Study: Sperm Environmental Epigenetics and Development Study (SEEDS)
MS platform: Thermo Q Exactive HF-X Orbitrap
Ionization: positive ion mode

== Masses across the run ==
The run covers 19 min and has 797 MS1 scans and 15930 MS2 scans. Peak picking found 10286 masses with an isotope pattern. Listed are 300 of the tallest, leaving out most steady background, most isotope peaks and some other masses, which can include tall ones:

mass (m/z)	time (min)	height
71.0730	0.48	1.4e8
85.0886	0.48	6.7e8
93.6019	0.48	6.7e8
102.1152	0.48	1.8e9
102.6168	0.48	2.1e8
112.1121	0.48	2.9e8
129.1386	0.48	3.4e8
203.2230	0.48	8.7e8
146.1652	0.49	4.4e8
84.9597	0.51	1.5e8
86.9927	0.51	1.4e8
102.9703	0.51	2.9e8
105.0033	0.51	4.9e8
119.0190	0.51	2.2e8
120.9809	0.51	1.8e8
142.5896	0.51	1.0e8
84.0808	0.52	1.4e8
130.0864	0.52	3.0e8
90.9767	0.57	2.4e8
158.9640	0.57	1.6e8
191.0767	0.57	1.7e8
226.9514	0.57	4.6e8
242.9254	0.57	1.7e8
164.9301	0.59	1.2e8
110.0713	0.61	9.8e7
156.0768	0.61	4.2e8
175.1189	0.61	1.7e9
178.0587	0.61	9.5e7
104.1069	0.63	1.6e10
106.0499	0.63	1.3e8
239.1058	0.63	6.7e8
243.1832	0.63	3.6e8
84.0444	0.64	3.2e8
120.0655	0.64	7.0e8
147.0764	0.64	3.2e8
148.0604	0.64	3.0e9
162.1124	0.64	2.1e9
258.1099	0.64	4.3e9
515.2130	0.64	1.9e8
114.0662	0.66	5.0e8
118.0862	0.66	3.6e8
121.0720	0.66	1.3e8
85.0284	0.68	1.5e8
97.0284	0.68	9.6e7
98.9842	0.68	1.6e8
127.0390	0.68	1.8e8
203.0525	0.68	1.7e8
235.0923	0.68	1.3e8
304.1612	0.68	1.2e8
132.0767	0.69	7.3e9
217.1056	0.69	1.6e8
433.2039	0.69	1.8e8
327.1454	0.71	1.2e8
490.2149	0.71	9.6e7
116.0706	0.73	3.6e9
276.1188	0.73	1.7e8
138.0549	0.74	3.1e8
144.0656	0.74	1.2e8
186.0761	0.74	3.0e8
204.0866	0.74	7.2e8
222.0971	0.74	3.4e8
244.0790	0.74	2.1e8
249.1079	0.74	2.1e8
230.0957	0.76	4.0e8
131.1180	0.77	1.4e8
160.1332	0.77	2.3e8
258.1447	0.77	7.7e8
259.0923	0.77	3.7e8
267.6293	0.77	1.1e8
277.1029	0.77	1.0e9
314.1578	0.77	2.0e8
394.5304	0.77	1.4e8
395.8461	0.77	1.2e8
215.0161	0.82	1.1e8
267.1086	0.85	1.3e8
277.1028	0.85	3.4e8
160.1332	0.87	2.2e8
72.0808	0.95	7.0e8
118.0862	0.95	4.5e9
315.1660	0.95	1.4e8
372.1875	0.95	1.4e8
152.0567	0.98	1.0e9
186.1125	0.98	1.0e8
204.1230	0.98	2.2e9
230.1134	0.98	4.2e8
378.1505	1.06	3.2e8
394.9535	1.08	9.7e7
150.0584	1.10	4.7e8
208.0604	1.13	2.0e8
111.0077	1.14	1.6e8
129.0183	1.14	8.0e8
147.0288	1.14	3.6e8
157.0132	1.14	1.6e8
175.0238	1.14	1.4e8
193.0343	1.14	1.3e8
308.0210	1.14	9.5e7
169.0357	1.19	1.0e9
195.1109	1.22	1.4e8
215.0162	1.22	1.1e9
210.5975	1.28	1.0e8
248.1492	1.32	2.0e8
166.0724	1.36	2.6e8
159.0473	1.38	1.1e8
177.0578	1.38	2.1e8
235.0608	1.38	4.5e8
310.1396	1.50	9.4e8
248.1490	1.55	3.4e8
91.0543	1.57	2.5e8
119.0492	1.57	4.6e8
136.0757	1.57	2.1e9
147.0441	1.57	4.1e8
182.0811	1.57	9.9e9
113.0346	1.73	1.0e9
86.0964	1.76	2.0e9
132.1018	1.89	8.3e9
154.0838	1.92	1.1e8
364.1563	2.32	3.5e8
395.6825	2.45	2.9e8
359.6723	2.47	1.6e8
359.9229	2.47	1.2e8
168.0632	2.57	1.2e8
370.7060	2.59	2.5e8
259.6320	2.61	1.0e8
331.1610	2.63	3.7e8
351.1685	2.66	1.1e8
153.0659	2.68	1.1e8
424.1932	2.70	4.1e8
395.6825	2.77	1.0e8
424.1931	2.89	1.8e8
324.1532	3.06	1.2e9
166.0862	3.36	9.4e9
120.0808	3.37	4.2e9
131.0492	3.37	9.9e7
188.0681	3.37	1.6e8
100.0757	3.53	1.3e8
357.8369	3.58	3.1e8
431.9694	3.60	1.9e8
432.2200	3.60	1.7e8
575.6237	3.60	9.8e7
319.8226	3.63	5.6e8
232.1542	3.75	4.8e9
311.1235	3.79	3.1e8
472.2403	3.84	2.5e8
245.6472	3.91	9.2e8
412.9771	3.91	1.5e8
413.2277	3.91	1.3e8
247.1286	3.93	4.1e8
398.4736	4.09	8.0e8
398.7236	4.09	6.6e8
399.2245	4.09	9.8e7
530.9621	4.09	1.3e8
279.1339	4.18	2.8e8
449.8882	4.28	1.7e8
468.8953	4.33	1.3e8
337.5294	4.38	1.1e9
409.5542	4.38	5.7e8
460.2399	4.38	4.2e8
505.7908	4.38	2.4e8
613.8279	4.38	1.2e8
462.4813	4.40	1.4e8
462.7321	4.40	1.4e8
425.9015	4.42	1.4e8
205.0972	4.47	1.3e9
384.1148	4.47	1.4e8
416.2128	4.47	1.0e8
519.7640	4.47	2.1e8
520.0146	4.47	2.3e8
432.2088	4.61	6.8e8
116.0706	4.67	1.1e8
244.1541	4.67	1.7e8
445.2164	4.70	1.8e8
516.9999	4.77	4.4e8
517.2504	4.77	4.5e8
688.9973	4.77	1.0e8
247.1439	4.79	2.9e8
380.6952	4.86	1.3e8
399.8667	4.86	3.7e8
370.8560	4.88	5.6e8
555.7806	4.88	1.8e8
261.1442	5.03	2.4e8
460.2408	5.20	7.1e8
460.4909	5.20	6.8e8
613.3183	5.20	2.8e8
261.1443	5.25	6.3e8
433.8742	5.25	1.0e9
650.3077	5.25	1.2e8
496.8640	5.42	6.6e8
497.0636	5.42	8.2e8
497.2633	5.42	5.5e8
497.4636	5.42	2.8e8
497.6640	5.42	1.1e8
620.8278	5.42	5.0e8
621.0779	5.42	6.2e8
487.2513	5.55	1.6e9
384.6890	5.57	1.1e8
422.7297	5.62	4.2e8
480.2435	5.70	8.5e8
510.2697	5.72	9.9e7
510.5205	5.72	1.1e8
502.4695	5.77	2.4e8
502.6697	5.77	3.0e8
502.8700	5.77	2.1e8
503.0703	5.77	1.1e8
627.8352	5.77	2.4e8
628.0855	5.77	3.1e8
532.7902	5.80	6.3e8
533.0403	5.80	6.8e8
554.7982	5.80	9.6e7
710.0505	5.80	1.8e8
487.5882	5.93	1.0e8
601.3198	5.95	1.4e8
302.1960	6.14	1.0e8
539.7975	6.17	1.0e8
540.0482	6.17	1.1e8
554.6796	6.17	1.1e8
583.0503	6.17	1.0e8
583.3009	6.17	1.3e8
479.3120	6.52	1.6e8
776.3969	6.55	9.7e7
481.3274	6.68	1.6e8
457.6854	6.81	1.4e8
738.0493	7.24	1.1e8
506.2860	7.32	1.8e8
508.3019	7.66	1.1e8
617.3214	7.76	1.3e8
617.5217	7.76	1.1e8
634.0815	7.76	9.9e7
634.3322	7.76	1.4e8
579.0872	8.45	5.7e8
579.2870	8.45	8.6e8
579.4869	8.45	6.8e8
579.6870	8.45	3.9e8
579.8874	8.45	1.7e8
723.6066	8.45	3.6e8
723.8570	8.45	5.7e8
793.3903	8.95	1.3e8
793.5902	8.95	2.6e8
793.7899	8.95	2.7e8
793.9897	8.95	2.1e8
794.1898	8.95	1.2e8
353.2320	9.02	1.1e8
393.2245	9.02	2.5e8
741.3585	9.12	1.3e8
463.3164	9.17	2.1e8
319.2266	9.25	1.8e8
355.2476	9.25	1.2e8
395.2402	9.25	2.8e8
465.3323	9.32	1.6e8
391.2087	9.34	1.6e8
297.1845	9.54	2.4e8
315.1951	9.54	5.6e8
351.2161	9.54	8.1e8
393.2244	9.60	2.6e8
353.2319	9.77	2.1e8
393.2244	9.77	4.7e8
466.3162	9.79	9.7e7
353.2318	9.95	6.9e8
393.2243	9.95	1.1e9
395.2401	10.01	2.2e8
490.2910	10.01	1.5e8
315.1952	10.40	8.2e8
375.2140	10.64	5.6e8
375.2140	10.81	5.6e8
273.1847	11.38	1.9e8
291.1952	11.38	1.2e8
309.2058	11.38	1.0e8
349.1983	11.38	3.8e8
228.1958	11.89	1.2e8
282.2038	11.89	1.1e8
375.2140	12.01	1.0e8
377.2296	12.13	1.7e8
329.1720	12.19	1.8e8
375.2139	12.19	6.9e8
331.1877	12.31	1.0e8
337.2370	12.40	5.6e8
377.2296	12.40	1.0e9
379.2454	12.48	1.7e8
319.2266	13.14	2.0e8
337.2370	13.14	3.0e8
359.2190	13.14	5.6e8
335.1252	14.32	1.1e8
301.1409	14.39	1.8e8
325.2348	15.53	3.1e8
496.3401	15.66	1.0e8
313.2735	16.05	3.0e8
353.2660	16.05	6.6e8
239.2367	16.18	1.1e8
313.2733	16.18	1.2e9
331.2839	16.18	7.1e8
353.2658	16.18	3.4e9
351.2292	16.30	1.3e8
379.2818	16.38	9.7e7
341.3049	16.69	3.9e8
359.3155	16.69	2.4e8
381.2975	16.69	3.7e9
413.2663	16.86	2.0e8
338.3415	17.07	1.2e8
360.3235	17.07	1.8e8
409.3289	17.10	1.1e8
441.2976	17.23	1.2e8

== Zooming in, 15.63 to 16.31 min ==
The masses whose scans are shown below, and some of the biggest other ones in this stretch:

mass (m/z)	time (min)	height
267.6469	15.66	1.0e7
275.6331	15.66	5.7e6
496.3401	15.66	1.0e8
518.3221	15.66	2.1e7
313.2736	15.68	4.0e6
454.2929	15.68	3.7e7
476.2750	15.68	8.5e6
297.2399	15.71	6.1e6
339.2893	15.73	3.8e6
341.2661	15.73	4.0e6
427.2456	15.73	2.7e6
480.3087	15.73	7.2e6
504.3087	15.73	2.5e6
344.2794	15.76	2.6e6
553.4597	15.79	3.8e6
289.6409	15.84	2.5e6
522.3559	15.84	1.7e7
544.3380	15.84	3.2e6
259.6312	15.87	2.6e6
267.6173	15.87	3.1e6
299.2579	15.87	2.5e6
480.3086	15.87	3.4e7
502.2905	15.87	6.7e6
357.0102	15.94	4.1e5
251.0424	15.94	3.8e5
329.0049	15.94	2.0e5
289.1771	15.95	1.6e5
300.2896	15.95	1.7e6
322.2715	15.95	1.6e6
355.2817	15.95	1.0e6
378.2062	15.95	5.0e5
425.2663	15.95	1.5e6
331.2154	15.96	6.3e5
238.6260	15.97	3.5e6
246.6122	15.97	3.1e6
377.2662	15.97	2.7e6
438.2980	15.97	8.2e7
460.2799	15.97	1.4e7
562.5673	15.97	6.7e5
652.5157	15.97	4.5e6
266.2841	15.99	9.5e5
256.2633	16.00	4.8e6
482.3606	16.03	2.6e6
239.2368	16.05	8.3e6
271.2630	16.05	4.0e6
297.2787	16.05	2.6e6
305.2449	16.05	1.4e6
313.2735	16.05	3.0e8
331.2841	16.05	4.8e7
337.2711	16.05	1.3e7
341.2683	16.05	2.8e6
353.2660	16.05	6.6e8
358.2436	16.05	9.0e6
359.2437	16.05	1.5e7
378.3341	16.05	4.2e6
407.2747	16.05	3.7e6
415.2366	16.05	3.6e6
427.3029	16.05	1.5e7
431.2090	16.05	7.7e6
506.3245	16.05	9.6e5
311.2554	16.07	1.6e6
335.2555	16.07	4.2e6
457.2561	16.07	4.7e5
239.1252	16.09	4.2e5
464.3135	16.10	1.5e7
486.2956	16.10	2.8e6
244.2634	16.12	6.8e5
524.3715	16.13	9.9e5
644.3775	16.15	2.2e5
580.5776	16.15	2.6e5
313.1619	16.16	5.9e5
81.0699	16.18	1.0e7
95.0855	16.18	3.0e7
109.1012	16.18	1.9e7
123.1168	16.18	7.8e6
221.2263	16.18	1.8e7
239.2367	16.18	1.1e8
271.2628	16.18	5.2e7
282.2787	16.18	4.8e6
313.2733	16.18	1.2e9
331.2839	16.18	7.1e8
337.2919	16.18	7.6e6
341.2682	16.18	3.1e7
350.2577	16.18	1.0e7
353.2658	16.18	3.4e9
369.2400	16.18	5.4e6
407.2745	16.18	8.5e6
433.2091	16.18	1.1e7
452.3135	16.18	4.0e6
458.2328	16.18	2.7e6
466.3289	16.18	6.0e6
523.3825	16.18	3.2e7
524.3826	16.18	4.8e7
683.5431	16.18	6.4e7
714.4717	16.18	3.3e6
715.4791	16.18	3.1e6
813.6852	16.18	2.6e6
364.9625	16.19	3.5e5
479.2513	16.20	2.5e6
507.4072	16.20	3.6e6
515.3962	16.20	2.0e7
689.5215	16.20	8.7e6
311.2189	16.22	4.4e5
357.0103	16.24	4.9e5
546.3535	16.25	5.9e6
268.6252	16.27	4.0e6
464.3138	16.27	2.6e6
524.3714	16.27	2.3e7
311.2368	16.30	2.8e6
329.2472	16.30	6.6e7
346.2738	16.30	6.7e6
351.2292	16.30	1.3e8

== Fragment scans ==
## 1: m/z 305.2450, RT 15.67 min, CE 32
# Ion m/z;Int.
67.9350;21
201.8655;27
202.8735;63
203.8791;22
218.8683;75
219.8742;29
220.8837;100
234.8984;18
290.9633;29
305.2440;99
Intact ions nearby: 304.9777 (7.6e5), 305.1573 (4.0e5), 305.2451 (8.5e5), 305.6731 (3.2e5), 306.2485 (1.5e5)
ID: The ion is C18H34NaO2+. Another ion of the same compound would help confirm this. Some main peaks are unassigned, so the spectrum may be mixed. The spectrum may be mixed.

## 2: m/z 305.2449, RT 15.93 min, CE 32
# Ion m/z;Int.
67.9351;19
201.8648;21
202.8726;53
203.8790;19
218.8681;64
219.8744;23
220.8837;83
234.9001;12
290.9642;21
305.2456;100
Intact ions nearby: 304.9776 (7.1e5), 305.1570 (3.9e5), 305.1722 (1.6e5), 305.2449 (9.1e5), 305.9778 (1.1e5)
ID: The ion is C18H34NaO2+. Another ion of the same compound would help confirm this. Some main peaks are unassigned, so the spectrum may be mixed. The spectrum may be mixed.

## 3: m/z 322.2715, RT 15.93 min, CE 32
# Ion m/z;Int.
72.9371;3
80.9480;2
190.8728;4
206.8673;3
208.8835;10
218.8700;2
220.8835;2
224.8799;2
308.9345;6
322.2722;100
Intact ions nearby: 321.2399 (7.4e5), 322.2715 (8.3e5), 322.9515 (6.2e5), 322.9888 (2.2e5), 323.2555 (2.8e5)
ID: The ion is C18H37NNaO2+. Another ion of the same compound would help confirm this. The spectrum may be mixed.

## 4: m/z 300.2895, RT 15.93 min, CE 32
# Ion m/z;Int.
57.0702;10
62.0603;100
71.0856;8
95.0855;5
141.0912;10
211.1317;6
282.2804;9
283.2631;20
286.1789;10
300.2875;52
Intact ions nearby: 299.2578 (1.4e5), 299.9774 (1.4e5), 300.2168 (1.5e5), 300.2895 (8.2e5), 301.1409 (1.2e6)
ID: Lipid: NAE 16:0 (C18H37NO2, [M+H]+). Branching and the place of the chain on the backbone are not determined.
Peaks:
  m/z 57.0702 C4H9+
  m/z 62.0603 C2H8NO+
  m/z 71.0856 C5H11+
  m/z 95.0855 C7H11+
  m/z 141.0912 C8H13O2+
  m/z 282.2804 C18H36NO+
  m/z 283.2631 C18H35O2+
  m/z 300.2875 precursor

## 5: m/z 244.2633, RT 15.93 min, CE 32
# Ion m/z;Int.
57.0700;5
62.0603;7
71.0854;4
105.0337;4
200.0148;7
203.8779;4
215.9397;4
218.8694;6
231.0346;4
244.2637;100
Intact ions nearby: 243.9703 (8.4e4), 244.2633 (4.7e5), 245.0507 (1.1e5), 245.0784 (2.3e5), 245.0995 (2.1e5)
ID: C15H34NO+; most likely C15H33NO as [M+H]+. No structure assigned.

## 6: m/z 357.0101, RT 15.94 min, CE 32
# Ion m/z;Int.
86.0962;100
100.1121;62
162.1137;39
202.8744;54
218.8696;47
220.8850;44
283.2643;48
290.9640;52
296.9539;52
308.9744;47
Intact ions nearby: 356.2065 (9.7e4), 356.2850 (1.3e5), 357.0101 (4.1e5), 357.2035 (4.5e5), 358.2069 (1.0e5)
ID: Likely inorganic or metal-containing ion. The spectrum may be mixed.

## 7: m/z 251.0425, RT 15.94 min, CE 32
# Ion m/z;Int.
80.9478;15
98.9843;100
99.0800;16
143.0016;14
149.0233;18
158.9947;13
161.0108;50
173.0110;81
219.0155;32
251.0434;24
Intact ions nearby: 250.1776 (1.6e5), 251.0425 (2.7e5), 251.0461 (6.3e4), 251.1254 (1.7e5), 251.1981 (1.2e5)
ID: Likely metal adduct ion. The spectrum may be mixed.

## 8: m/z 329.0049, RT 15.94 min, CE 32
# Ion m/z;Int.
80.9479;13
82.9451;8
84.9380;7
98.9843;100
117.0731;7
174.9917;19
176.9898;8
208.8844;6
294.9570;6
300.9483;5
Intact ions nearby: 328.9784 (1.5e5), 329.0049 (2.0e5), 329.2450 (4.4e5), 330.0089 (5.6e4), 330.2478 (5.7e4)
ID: Likely inorganic or metal-containing ion. The spectrum may be mixed.

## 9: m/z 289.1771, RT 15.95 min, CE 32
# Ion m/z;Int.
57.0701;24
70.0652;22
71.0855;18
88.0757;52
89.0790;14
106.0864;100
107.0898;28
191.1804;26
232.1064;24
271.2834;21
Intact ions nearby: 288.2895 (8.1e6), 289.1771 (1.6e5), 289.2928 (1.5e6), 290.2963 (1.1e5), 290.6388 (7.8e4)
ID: Small ions: 106.0864 C4H12NO2+, 88.0757 C4H10NO+, 71.0855 C5H11+, 70.0652 C4H8N+, 57.0701 C4H9+. The spectrum may be mixed.

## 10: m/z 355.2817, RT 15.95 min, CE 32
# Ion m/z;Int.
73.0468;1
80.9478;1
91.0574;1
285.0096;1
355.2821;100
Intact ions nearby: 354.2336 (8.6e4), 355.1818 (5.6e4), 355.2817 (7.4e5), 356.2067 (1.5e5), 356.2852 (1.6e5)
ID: Likely siloxane background ion.

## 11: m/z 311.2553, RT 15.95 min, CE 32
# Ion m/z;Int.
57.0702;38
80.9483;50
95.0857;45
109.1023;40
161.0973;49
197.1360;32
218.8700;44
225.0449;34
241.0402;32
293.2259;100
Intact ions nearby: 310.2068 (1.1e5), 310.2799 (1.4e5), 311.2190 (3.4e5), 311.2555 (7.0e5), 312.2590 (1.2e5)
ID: Small ions: 95.0857 C7H11+, 57.0702 C4H9+.

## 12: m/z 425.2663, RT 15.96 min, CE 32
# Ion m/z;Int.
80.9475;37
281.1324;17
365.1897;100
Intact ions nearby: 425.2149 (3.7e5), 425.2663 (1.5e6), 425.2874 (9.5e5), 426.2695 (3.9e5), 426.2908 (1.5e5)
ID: Ion formula probably C25H38NaO4+. Another ion of the same compound would help confirm this.

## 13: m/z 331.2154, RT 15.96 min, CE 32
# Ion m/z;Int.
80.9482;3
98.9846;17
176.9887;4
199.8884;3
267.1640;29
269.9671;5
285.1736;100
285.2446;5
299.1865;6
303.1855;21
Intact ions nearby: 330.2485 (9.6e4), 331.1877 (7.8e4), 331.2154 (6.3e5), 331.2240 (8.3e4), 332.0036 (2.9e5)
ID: Precursor loses C2H4 to 303.1855, C2H6O to 285.1736.

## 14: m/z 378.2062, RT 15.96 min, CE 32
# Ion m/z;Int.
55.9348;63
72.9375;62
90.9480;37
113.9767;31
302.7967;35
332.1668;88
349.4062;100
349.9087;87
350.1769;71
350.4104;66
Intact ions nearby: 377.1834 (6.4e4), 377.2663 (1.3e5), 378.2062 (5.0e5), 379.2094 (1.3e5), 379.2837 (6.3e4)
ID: Reads as iron adduct ion (FeC17H38O5+). A better scan would help confirm this.

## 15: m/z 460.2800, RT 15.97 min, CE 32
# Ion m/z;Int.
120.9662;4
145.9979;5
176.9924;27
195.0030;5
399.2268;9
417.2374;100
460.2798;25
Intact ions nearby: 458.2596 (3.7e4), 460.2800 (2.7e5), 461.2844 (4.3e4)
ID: The ion is C21H44NNaO6P+. Likely class: Glycerophospholipids.
Peaks:
  m/z 145.9979 C2H6NNaO3P+
  m/z 176.9924 C3H7NaO5P+
  m/z 195.0030 C3H9NaO6P+
  m/z 399.2268 C19H37NaO5P+
  m/z 417.2374 C19H39NaO6P+
  m/z 460.2798 precursor

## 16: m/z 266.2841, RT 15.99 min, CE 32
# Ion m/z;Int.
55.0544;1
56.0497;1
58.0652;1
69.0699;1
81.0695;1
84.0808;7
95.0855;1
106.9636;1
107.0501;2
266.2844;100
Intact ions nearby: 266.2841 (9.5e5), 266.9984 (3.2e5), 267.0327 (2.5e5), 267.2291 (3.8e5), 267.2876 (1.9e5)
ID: The ion is C18H36N+. May be an in-source fragment.
Peaks:
  m/z 55.0544 C4H7+
  m/z 56.0497 C3H6N+
  m/z 58.0652 C3H8N+
  m/z 69.0699 C5H9+
  m/z 81.0695 C6H9+
  m/z 84.0808 C5H10N+
  m/z 95.0855 C7H11+
  m/z 266.2844 precursor

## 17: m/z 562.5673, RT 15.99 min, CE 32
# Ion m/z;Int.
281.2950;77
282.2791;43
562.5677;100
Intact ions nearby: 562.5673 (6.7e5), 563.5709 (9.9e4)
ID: Formula candidates: C36H72N3O+, score 0.37.

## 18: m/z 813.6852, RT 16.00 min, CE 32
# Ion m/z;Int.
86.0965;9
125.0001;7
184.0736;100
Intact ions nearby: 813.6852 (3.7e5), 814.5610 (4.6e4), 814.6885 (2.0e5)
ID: [M+H]+ of SM 42:2;O2, C47H93N2O6P (rule-based lipid annotation). Only the total of carbons and double bonds is known.
Peaks:
  m/z 86.0965 C5H12N+
  m/z 125.0001 C2H6O4P+
  m/z 184.0736 C5H15NO4P+

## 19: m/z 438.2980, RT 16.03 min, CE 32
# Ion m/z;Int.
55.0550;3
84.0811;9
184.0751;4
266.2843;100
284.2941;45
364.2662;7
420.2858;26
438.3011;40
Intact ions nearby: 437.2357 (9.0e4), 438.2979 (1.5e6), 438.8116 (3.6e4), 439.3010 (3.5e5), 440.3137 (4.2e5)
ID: Lipid LPE O-16:1 (C21H44NO6P, [M+H]+); chains and positions are not fixed.
Peaks:
  m/z 84.0811 C5H10N+
  m/z 266.2843 C18H36N+
  m/z 284.2941 C18H38NO+
  m/z 438.3011 precursor

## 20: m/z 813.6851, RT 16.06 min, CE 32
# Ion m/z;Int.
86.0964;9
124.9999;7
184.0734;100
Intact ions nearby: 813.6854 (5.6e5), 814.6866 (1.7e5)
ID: sphingomyelin; SM 42:2;O2; C47H93N2O6P; [M+H]+.
Peaks:
  m/z 86.0964 C5H12N+
  m/z 124.9999 C2H6O4P+
  m/z 184.0734 C5H15NO4P+

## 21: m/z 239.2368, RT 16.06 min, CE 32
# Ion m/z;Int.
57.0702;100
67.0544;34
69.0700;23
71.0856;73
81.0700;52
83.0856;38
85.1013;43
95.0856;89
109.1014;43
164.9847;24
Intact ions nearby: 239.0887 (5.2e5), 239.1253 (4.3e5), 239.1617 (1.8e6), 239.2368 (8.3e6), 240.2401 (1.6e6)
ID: The ion is C16H31O+. Likely class: Fatty Acyls.
Peaks:
  m/z 57.0702 C4H9+
  m/z 67.0544 C5H7+
  m/z 69.0700 C5H9+
  m/z 71.0856 C5H11+
  m/z 81.0700 C6H9+
  m/z 83.0856 C6H11+
  m/z 85.1013 C6H13+
  m/z 95.0856 C7H11+
  m/z 109.1014 C8H13+

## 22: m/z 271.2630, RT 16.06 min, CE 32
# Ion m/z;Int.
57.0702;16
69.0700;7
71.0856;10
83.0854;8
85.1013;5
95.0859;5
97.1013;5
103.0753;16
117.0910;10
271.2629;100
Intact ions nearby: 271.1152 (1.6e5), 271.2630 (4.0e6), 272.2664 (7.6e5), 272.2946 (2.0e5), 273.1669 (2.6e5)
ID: C17H35O2+; most likely C17H34O2 as [M+H]+. No structure assigned.
Candidates for C17H34O2 [M+H]+, with the chance of each:
  Methyl hexadecanoate, CCCCCCCCCCCCCCCC(=O)OC: 0.38
  none of these: 0.62
Peaks:
  m/z 57.0702 C4H9+
  m/z 69.0700 C5H9+
  m/z 71.0856 C5H11+
  m/z 83.0854 C6H11+
  m/z 85.1013 C6H13+
  m/z 95.0859 C7H11+
  m/z 97.1013 C7H13+
  m/z 103.0753 C5H11O2+
  m/z 117.0910 C6H13O2+
  m/z 271.2629 precursor

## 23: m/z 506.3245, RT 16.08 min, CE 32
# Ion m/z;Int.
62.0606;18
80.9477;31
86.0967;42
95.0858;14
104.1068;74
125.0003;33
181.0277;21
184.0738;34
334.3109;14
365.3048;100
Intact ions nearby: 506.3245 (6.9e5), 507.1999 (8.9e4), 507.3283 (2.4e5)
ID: The ion is C25H49NO7P+. Likely class: Glycerophospholipids.
Peaks:
  m/z 62.0606 C2H8NO+
  m/z 86.0967 C5H12N+
  m/z 95.0858 C7H11+
  m/z 104.1068 C5H14NO+
  m/z 125.0003 C2H6O4P+
  m/z 184.0738 C5H15NO4P+
  m/z 334.3109 C22H40NO+
  m/z 365.3048 C23H41O3+

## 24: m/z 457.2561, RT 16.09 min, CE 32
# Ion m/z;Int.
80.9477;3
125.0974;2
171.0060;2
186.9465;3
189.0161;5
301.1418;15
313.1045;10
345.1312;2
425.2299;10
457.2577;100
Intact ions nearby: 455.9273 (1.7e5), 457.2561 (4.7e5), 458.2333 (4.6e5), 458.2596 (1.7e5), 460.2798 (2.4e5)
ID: C25H38NaO6+; most likely C25H38O6 as [M+Na]+. No structure assigned.
Peaks:
  m/z 189.0161 C8H6NaO4+
  m/z 301.1418 C16H22NaO4+
  m/z 313.1045 C16H18NaO5+
  m/z 345.1312 C17H22NaO6+
  m/z 425.2299 C24H34NaO5+
  m/z 457.2577 precursor

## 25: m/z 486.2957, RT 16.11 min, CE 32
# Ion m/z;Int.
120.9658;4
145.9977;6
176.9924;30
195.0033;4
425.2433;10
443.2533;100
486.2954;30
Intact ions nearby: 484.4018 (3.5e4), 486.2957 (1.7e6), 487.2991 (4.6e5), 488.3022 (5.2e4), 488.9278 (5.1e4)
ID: Lipid LPE O-18:2 (C23H46NO6P, [M+Na]+); chains and positions are not fixed.
Peaks:
  m/z 145.9977 C2H6NNaO3P+
  m/z 176.9924 C3H7NaO5P+
  m/z 195.0033 C3H9NaO6P+
  m/z 425.2433 C21H39NaO5P+
  m/z 443.2533 C21H41NaO6P+
  m/z 486.2954 precursor

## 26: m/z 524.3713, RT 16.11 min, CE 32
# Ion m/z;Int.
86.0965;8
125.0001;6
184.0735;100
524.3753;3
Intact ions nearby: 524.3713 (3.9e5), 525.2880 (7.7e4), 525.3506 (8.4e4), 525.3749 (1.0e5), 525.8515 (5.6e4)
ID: The ion is C26H55NO7P+. Likely class: Glycerophospholipids.
Peaks:
  m/z 86.0965 C5H12N+
  m/z 125.0001 C2H6O4P+
  m/z 184.0735 C5H15NO4P+
  m/z 524.3753 precursor

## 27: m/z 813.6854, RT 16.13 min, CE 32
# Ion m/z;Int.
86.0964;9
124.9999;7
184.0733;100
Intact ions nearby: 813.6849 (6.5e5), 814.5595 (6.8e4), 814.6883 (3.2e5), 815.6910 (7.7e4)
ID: Level 3: SM 42:2;O2 | C47H93N2O6P | [M+H]+.
Peaks:
  m/z 86.0964 C5H12N+
  m/z 124.9999 C2H6O4P+
  m/z 184.0733 C5H15NO4P+

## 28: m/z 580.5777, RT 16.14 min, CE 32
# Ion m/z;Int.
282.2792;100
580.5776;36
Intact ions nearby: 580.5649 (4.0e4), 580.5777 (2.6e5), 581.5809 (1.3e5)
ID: Ion formula probably C36H74N3O2+.
Peaks:
  m/z 282.2792 C18H36NO+
  m/z 580.5776 precursor

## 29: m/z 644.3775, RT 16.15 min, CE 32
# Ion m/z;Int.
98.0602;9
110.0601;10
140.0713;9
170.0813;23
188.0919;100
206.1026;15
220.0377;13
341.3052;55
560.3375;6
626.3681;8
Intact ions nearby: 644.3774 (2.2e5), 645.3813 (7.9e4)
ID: C29H59NO12P+; most likely C29H58NO12P as [M+H]+. No structure assigned. Likely class: Glycerophospholipids.
Candidates for C29H58NO12P [M+H]+, with the chance of each:
  CCCCCCCCCCCCCCCCCC(=O)OCC(O)COP(=O)(O)OCCNCC1(O)OCC(O)C(O)C1O: 0.09
  CCCCCCCCCCCCCCCCCC(=O)OC(CO)COP(=O)(O)OCCNCC1(O)OCC(O)C(O)C1O: 0.04
  none of these: 0.87
Peaks:
  m/z 98.0602 C5H8NO+
  m/z 110.0601 C6H8NO+
  m/z 140.0713 C7H10NO2+
  m/z 170.0813 C8H12NO3+
  m/z 188.0919 C8H14NO4+
  m/z 206.1026 C8H16NO5+
  m/z 220.0377 C7H11NO5P+
  m/z 341.3052 C21H41O3+
  m/z 626.3681 C29H57NO11P+

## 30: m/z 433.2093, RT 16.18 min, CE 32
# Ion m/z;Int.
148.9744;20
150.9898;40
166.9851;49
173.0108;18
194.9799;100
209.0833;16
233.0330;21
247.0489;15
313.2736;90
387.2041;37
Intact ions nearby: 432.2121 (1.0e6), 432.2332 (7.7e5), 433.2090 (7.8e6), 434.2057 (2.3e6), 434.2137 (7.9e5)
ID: Precursor loses CH2O2 to 387.2041.

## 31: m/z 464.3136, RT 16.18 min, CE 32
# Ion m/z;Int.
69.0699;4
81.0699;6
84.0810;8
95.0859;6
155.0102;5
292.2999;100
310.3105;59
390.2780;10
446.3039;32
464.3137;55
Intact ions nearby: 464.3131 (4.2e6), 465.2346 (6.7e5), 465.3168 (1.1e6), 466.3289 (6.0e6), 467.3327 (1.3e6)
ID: Elutes with scan 25, and together they fit one molecule, C23H46NO6P, as [M+Na]+ there and [M+H]+ here. The ion is then C23H47NO6P+.
Candidates for C23H46NO6P [M+H]+, with the chance of each:
  CCCCCC=CCC=CCCCCCCCCNCCOP(=O)(O)OCC(O)CO (in silico): 0.13
  none of these: 0.87
Peaks:
  m/z 69.0699 C5H9+
  m/z 81.0699 C6H9+
  m/z 84.0810 C5H10N+
  m/z 95.0859 C7H11+
  m/z 155.0102 C3H8O5P+
  m/z 292.2999 C20H38N+
  m/z 310.3105 C20H40NO+
  m/z 390.2780 C20H41NO4P+
  m/z 446.3039 C23H45NO5P+
  m/z 464.3137 precursor

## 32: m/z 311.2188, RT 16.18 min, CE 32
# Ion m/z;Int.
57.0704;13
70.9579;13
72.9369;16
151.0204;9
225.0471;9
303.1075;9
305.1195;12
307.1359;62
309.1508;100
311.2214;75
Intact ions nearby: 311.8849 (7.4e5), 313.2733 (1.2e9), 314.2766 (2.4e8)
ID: Likely siloxane background ion. A better scan would help confirm this.

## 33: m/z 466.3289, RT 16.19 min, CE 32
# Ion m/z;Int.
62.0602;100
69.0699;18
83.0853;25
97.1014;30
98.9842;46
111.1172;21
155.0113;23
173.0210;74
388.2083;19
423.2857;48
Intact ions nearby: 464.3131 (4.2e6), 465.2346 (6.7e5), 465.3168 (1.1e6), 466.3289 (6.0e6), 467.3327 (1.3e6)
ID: C23H49NO6P+; most likely C23H48NO6P as [M+H]+. No structure assigned. Likely class: Glycerophospholipids.
Peaks:
  m/z 62.0602 C2H8NO+
  m/z 69.0699 C5H9+
  m/z 83.0853 C6H11+
  m/z 97.1014 C7H13+
  m/z 98.9842 H4O4P+
  m/z 111.1172 C8H15+
  m/z 155.0113 C3H8O5P+
  m/z 173.0210 C3H10O6P+
  m/z 423.2857 C21H44O6P+

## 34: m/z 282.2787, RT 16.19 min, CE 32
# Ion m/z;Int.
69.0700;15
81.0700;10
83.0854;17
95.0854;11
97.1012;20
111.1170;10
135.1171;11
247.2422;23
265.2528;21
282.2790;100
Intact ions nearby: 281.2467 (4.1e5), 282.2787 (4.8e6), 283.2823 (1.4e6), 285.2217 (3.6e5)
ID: The ion is C18H36NO+. Likely class: Fatty Acyls.
Peaks:
  m/z 69.0700 C5H9+
  m/z 81.0700 C6H9+
  m/z 83.0854 C6H11+
  m/z 95.0854 C7H11+
  m/z 97.1012 C7H13+
  m/z 111.1170 C8H15+
  m/z 135.1171 C10H15+
  m/z 247.2422 C18H31+
  m/z 265.2528 C18H33O+
  m/z 282.2790 precursor

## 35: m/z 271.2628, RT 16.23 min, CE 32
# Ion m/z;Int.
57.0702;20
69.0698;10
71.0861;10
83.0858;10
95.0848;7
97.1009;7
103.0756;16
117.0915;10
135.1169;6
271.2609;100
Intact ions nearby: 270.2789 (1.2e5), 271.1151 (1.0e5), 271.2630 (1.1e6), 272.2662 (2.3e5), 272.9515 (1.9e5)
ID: Formula candidates: C17H35O2+, score 0.89. Top candidate: [M+H]+ of C17H34O2. Assuming C17H35O2+: assigned product ions: 135.1169 C10H15+, 117.0915 C6H13O2+, 103.0756 C5H11O2+, 97.1009 C7H13+, 95.0848 C7H11+, 83.0858 C6H11+, 71.0861 C5H11+, 69.0698 C5H9+, 57.0702 C4H9+.

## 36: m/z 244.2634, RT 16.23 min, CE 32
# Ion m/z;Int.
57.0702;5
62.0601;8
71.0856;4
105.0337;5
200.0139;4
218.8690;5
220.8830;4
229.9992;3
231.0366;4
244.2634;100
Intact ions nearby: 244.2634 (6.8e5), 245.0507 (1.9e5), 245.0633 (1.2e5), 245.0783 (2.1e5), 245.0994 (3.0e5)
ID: C15H34NO+; most likely C15H33NO as [M+H]+. No structure assigned.

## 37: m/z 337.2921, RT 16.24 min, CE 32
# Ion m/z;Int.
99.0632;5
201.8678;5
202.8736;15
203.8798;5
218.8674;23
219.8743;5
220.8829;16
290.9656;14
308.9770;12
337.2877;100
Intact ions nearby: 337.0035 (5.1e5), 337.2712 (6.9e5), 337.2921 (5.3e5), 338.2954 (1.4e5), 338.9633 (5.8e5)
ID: No confident match or formula. The spectrum may be mixed.

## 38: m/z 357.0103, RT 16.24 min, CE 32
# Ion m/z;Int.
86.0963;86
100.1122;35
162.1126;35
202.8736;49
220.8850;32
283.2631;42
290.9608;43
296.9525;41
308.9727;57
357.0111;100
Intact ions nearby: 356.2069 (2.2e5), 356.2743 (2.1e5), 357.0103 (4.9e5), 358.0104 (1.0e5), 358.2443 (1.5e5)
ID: Likely inorganic or metal-containing ion.

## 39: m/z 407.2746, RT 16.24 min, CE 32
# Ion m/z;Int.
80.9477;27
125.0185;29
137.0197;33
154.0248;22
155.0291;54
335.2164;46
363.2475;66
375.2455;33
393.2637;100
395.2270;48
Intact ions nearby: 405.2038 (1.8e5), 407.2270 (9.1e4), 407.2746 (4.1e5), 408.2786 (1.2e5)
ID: No confident match or formula.

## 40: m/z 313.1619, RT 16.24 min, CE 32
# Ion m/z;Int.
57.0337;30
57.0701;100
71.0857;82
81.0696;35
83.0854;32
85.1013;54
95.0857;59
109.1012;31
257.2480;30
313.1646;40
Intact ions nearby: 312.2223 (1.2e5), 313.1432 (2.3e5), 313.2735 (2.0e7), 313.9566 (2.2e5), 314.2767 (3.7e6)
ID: Formula candidates: C20H25OS+, score 0.76. Assuming C20H25OS+: fragments: 109.1012 C8H13+, 95.0857 C7H11+, 85.1013 C6H13+, 83.0854 C6H11+, 81.0696 C6H9+, 71.0857 C5H11+, 57.0701 C4H9+, 57.0337 C3H5O+. The spectrum may be mixed.

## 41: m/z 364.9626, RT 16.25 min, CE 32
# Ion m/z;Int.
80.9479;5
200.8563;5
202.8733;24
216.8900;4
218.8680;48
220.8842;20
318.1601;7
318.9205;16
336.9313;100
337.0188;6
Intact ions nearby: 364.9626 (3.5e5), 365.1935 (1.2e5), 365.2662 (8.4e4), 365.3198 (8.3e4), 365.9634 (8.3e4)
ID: Likely inorganic or metal-containing ion. The spectrum may be mixed.

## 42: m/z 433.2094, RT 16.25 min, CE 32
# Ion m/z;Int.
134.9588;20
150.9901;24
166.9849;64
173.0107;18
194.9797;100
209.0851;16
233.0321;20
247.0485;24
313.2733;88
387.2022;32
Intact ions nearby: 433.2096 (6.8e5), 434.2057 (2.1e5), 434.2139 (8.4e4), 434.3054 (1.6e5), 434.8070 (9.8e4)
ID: No annotation.

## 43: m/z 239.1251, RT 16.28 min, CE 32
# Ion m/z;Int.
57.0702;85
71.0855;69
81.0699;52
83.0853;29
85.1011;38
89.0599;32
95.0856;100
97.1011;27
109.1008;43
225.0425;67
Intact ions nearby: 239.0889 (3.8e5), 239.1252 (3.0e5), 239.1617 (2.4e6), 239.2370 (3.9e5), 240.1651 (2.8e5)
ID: Ion formula probably C11H20NaO4+. The spectrum may be mixed.
Peaks:
  m/z 57.0702 C4H9+
  m/z 71.0855 C5H11+
  m/z 81.0699 C6H9+
  m/z 83.0853 C6H11+
  m/z 85.1011 C6H13+
  m/z 89.0599 C4H9O2+
  m/z 95.0856 C7H11+
  m/z 97.1011 C7H13+
  m/z 109.1008 C8H13+

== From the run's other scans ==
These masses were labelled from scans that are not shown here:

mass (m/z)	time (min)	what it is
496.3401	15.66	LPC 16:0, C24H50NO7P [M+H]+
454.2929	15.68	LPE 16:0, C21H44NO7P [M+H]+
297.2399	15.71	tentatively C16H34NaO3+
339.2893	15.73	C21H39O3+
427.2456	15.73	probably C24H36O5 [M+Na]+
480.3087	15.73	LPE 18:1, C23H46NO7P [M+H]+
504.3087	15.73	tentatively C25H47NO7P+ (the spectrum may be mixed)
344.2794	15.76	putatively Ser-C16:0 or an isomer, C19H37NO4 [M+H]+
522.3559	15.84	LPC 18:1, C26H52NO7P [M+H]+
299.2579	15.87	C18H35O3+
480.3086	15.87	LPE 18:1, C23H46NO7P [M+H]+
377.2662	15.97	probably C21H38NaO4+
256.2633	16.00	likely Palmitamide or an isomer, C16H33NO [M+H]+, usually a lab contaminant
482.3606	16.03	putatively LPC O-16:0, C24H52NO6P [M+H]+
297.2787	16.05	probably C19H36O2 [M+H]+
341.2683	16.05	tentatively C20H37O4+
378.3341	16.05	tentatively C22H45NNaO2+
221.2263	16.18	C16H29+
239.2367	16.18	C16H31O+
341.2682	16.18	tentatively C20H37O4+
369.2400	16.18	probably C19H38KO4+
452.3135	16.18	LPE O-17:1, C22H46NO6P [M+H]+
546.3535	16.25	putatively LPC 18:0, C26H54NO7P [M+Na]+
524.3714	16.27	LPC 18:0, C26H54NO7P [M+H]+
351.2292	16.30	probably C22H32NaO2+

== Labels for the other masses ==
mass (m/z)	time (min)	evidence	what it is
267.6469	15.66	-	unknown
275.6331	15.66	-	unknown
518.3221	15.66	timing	probably [M+Na]+ of the molecule that gives 496.3401 (LPC 16:0)
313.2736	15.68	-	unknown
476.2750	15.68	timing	probably [M+Na]+ of the molecule that gives 454.2929 (LPE 16:0)
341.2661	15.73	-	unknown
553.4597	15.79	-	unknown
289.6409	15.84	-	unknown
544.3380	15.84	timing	probably [M+Na]+ of the molecule that gives 522.3559 (LPC 18:1)
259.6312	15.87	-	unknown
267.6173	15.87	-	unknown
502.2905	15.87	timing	probably [M+Na]+ of the molecule that gives 480.3086 (LPE 18:1)
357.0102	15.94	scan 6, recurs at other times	probably an inorganic or metal-containing ion (perhaps background, or a peak's tail)
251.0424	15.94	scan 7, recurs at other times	probably a metal adduct ion (perhaps background, or a peak's tail)
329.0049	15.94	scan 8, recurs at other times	probably an inorganic or metal-containing ion (perhaps background, or a peak's tail)
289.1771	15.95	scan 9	unknown
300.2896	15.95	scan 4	NAE 16:0, C18H37NO2 [M+H]+
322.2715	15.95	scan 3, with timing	probably [M+Na]+ of the molecule that gives 300.2896 (NAE 16:0)
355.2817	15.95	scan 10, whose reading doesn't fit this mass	unknown
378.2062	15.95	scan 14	probably an iron adduct ion
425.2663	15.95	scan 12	tentatively C25H38NaO4+
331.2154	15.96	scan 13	unknown
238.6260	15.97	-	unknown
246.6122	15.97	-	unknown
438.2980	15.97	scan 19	LPE O-16:1, C21H44NO6P [M+H]+
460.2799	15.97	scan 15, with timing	probably [M+Na]+ of the molecule that gives 438.2980 (LPE O-16:1)
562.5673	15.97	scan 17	unknown
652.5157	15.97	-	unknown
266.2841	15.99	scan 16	C18H36N+
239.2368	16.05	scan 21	C16H31O+
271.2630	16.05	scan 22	probably C17H34O2 [M+H]+
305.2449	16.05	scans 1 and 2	probably C18H34NaO2+ (the spectrum may be mixed)
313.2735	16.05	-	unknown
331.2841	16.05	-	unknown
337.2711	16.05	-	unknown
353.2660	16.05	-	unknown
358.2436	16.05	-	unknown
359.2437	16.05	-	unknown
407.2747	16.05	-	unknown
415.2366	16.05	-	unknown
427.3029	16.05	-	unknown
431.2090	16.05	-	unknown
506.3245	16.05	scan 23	C25H49NO7P+
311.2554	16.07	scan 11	unknown
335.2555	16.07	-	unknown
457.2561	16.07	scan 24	probably C25H38O6 [M+Na]+
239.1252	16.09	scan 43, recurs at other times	tentatively C11H20NaO4+ (the spectrum may be mixed) (perhaps background, or a peak's tail)
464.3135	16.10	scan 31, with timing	probably [M+H]+ of the molecule that gives 486.2956 (LPE O-18:2)
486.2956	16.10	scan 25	LPE O-18:2, C23H46NO6P [M+Na]+
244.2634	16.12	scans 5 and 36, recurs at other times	probably C15H33NO [M+H]+ (perhaps background, or a peak's tail)
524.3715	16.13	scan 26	C26H55NO7P+
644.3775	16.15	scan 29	probably C29H58NO12P [M+H]+
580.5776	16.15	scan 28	tentatively C36H74N3O2+
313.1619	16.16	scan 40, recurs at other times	unknown (perhaps background, or a peak's tail)
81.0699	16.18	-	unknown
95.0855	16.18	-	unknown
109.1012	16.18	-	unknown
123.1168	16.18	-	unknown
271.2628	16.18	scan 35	unknown
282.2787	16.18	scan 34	C18H36NO+
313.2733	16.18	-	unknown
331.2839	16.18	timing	probably [M+H]+ of the molecule that gives 369.2400 (C19H38O4)
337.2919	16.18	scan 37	unknown
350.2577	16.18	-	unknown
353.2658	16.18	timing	probably [M+Na]+ of the molecule that gives 369.2400 (C19H38O4)
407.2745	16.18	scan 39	unknown
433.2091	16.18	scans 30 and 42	unknown
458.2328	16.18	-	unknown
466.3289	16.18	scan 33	probably C23H48NO6P [M+H]+
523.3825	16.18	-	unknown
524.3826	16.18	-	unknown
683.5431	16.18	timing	probably [2M+Na]+ of the molecule that gives 369.2400 (C19H38O4)
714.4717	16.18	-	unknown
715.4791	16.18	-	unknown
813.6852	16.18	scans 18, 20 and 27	SM 42:2;O2, C47H93N2O6P [M+H]+
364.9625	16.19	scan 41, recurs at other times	probably an inorganic or metal-containing ion (perhaps background, or a peak's tail)
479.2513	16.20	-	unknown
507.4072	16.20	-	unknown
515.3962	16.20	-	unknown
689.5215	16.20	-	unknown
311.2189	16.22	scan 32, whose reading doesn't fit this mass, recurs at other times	unknown (perhaps background, or a peak's tail)
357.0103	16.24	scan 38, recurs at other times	probably an inorganic or metal-containing ion (perhaps background, or a peak's tail)
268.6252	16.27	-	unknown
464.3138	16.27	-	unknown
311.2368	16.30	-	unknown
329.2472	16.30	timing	probably [M+H]+ of the molecule that gives 351.2292 (C22H32O2)
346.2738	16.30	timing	probably [M+NH4]+ of the molecule that gives 351.2292 (C22H32O2)

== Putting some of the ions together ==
- At 15.66 min, 2 masses probably come from one molecule, LPC 16:0 (C24H50NO7P): 496.3401 [M+H]+ and 518.3221 [M+Na]+.
- At 15.68 min, 2 masses probably come from one molecule, LPE 16:0 (C21H44NO7P): 454.2929 [M+H]+ and 476.2750 [M+Na]+.
- At 15.84 min, 2 masses probably come from one molecule, LPC 18:1 (C26H52NO7P): 522.3559 [M+H]+ and 544.3380 [M+Na]+.
- At 15.87 min, 2 masses probably come from one molecule, LPE 18:1 (C23H46NO7P): 480.3086 [M+H]+ and 502.2905 [M+Na]+.
- At 15.95 min, 2 masses probably come from one molecule, NAE 16:0 (C18H37NO2): 300.2896 [M+H]+ and 322.2715 [M+Na]+.
- At 15.97 min, 2 masses probably come from one molecule, LPE O-16:1 (C21H44NO6P): 438.2980 [M+H]+ and 460.2799 [M+Na]+.
- At 16.10 min, 2 masses probably come from one molecule, LPE O-18:2 (C23H46NO6P): 486.2956 [M+Na]+ and 464.3135 [M+H]+.
- At 16.18 min, 4 masses probably come from one molecule, C19H38O4: 369.2400 [M+K]+, 331.2839 [M+H]+, 353.2658 [M+Na]+ and 683.5431 [2M+Na]+.
- At 16.30 min, 3 masses probably come from one molecule, C22H32O2: 351.2292 [M+Na]+, 329.2472 [M+H]+ and 346.2738 [M+NH4]+.